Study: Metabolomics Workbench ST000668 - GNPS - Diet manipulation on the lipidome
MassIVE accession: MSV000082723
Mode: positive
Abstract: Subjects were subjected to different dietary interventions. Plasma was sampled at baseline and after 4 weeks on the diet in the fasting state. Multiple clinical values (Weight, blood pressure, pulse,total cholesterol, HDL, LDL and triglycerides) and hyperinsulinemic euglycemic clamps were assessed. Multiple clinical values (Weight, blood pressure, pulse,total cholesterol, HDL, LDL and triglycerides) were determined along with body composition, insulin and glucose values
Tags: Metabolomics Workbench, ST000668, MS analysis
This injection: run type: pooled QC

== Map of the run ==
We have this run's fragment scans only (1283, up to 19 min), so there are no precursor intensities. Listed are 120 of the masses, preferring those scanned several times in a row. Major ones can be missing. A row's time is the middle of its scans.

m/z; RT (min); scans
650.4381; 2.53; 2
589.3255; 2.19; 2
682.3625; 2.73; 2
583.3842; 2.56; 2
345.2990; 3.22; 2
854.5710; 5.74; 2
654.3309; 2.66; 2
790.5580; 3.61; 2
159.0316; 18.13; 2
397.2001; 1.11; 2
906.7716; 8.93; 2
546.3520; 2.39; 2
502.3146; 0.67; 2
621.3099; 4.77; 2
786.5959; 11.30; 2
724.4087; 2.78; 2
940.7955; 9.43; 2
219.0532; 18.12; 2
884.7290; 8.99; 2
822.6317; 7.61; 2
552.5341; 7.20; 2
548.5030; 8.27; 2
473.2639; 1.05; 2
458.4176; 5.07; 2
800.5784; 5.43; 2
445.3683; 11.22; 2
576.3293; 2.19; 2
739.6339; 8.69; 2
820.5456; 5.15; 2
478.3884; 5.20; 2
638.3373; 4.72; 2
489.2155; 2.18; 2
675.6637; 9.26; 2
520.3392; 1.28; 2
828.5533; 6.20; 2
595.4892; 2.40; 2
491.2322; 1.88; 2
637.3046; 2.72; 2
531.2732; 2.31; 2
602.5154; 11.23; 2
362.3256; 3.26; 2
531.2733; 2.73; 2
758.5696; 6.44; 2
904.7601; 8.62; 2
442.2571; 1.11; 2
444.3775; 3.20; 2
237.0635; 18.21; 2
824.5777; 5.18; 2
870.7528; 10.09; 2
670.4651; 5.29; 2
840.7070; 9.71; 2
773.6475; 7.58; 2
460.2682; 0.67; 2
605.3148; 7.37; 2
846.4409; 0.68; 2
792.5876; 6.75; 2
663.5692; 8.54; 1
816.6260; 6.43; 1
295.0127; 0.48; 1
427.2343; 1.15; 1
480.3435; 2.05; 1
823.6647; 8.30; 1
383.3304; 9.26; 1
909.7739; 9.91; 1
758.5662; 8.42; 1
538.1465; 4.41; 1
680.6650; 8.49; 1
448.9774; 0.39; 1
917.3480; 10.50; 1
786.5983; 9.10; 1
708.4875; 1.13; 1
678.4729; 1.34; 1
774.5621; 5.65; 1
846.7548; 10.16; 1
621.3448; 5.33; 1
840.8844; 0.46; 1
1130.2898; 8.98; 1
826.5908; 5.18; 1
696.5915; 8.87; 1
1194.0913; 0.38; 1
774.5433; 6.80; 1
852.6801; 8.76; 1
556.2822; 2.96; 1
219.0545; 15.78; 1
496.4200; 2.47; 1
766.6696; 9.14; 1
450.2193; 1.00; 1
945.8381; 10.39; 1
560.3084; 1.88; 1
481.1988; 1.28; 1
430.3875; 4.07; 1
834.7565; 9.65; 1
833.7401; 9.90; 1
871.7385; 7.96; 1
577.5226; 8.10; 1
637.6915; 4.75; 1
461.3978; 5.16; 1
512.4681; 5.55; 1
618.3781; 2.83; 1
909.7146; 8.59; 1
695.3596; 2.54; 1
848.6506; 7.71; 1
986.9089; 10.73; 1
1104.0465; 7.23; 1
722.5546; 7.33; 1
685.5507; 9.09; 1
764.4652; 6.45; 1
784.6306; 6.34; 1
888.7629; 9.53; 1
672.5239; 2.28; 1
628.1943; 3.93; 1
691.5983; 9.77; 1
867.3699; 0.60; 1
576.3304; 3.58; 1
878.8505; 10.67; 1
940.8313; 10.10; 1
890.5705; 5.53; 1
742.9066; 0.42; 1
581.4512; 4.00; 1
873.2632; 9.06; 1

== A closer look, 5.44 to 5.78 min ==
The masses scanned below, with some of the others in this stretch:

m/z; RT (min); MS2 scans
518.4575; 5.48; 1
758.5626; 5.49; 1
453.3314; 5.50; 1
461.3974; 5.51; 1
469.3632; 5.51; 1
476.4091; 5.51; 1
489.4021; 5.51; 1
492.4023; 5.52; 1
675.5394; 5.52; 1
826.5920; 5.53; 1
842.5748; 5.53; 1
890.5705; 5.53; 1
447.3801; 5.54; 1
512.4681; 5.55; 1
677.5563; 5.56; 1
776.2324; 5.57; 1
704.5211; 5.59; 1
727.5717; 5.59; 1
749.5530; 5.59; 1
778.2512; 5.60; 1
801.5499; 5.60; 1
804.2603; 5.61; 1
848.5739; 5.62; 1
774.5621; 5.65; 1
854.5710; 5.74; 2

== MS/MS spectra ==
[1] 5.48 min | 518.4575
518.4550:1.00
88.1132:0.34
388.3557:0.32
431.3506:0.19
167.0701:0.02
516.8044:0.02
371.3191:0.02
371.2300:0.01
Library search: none. Formula candidates: C33H60NO3+ 0.75. Top candidate: [M+H]+ of C33H59NO3. Under C33H60NO3+: fragment formulas: 431.3506 C28H47O3+, 388.3557 C26H46NO+, 167.0701 C9H11O3+, 88.1132 C5H14N+.

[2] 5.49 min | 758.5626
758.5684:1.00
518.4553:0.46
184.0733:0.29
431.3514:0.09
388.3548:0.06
Tentative composition C42H81NO8P+. A better scan would help confirm this.
Peak formulas, by exact mass: m/z 184.0733 C5H15NO4P+ | m/z 431.3514 C28H47O3+ | m/z 518.4553 C33H60NO3+ | m/z 758.5684 C42H81NO8P+ (precursor)

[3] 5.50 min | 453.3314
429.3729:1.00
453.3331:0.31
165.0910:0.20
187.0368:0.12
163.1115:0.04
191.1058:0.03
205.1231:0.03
Tentative composition C28H46NaO3+. Some main peaks are unassigned, so the spectrum may be mixed.

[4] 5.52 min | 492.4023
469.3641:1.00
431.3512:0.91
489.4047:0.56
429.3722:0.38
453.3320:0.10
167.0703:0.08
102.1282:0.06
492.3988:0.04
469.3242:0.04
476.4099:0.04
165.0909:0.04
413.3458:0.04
Tentative composition C30H54NO4+. A better scan would help confirm this. Some main peaks are unassigned, so the spectrum may be mixed.

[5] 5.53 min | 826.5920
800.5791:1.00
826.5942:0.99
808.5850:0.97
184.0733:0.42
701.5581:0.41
Tentatively the lipid PC 38:4;O (C46H84NO9P, [M+H]+). Another ion of the same compound would help confirm this.
Peak formulas, by exact mass: m/z 184.0733 C5H15NO4P+ | m/z 800.5791 C44H83NO9P+ | m/z 808.5850 C46H83NO8P+ | m/z 826.5942 C46H85NO9P+ (precursor)

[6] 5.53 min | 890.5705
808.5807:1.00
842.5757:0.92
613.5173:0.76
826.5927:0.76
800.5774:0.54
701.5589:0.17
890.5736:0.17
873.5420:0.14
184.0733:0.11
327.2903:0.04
Tentative composition C46H85NO13P+. A better scan would help confirm this.

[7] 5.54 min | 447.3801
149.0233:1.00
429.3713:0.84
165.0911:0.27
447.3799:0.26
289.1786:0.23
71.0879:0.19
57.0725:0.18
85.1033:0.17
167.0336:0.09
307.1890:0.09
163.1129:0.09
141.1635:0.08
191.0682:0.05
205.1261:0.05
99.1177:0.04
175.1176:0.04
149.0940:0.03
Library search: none. Formula candidates: C27H52NaO3+ 0.21. Mass differences fit H2O to 429.3713. Small ions: 141.1635 C10H21+.

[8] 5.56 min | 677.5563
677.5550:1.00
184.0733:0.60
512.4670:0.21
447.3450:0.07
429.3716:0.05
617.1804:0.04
SM 32:0;O2, C37H77N2O6P, [M+H]+; sphingomyelin by its class-specific fragments. Sum composition; the individual chains are not resolved.
Peak formulas, by exact mass: m/z 184.0733 C5H15NO4P+ | m/z 677.5550 C37H78N2O6P+ (precursor)

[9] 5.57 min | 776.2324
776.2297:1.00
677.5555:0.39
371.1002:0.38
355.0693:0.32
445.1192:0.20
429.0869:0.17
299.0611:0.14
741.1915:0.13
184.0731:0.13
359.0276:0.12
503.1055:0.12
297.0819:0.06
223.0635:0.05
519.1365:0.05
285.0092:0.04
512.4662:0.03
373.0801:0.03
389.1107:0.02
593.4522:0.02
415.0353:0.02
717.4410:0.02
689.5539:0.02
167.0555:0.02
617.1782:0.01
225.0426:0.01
Reads as siloxane background ion.

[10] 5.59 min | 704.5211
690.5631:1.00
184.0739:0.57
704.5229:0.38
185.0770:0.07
Tentative composition C38H75NO8P+. Some main peaks are unassigned, so the spectrum may be mixed.

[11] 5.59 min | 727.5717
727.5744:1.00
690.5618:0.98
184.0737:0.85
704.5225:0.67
Level 3: SM 36:3;O2 | C41H79N2O6P | [M+H]+. Only the total of carbons and double bonds is known.
Peak formulas, by exact mass: m/z 184.0737 C5H15NO4P+ | m/z 727.5744 C41H80N2O6P+ (precursor)

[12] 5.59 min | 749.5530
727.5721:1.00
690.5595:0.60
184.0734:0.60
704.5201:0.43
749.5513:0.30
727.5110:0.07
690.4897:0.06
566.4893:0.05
Comes out with scan 11, and the two masses fit one molecule, C41H79N2O6P, as [M+H]+ there and [M+Na]+ here. The ion is then C41H79N2NaO6P+.
Peak formulas, by exact mass: m/z 704.5201 C39H74N2NaO5P+• | m/z 749.5513 C41H79N2NaO6P+ (precursor)

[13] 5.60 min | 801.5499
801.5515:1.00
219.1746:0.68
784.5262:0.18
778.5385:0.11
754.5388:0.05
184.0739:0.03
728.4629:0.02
[M+NH4]+ of C48H69N3O6; a weak lead is Irganox 3114, CC(C)(C)c1cc(Cn2c(=O)n(Cc3cc(C(C)(C)C)c(O)c(C(C)(C)C)c3)c(=O)n(Cc3cc(C(C)(C)C)c(O)c(C(C)(C)C)c3)c2=O)cc(C(C)(C)C)c1O or something close to it. Likely class: Benzene and substituted derivatives.
Candidates for C48H69N3O6 [M+NH4]+, with the chance of each: Irganox 3114, CC(C)(C)c1cc(Cn2c(=O)n(Cc3cc(C(C)(C)C)c(O)c(C(C)(C)C)c3)c(=O)n(Cc3cc(C(C)(C)C)c(O)c(C(C)(C)C)c3)c2=O)cc(C(C)(C)C)c1O: 0.49 | other: 0.51
Peak formulas, by exact mass: m/z 219.1746 C15H23O+ | m/z 784.5262 C48H70N3O6+ | m/z 801.5515 C48H73N4O6+ (precursor)

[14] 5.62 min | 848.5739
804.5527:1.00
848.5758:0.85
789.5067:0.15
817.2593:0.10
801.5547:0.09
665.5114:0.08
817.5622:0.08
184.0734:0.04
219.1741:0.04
Tentative composition C46H84NNaO9P+. A better scan would help confirm this.

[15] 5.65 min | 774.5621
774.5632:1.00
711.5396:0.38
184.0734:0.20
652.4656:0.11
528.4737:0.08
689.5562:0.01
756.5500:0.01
Tentative composition C42H81NO9P+. Likely class: Glycerophospholipids.
Peak formulas, by exact mass: m/z 184.0734 C5H15NO4P+ | m/z 774.5632 C42H81NO9P+ (precursor)

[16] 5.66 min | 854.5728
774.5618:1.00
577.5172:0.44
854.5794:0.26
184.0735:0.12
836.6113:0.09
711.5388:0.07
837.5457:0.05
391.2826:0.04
Tentative composition C43H85NO13P+.
Peak formulas, by exact mass: m/z 184.0735 C5H15NO4P+ | m/z 577.5172 C37H69O4+ | m/z 711.5388 C41H75O9+ | m/z 774.5618 C42H81NO9P+ | m/z 837.5457 C43H82O13P+ | m/z 854.5794 C43H85NO13P+ (precursor)

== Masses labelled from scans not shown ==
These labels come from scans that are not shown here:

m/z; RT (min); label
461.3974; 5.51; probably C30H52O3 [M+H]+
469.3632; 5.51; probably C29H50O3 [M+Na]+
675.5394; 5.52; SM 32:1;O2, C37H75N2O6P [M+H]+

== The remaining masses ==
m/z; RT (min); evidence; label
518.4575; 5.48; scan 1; no label
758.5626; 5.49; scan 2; tentatively C42H81NO8P+
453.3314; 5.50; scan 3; tentatively C28H46NaO3+ (the spectrum may be mixed)
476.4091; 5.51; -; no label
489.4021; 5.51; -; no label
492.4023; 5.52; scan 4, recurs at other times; tentatively C30H54NO4+ (the spectrum may be mixed) (perhaps background, or a peak's tail)
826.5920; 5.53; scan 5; tentatively PC 38:4;O, C46H84NO9P [M+H]+
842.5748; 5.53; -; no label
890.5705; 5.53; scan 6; tentatively C46H85NO13P+
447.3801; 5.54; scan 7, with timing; probably [M+H]+ of the molecule that gives 469.3632 (C29H50O3)
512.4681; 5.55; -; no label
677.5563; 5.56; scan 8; SM 32:0;O2, C37H77N2O6P [M+H]+
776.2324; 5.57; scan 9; probably a siloxane background ion
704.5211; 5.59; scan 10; tentatively C38H75NO8P+ (the spectrum may be mixed)
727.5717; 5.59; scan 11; SM 36:3;O2, C41H79N2O6P [M+H]+
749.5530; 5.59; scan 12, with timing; probably [M+Na]+ of the molecule that gives 727.5717 (SM 36:3;O2)
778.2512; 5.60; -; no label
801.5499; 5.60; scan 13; tentatively Irganox 3114 or an isomer, C48H69N3O6 [M+NH4]+, usually a lab contaminant
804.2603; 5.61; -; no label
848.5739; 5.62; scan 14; tentatively C46H84NNaO9P+
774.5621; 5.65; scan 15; tentatively C42H81NO9P+
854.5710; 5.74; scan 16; tentatively C43H85NO13P+

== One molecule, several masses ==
- At 5.51 min, 2 masses probably come from one molecule, C29H50O3: 469.3632 [M+Na]+ and 447.3801 [M+H]+.
- At 5.59 min, 2 masses probably come from one molecule, SM 36:3;O2 (C41H79N2O6P): 727.5717 [M+H]+ and 749.5530 [M+Na]+.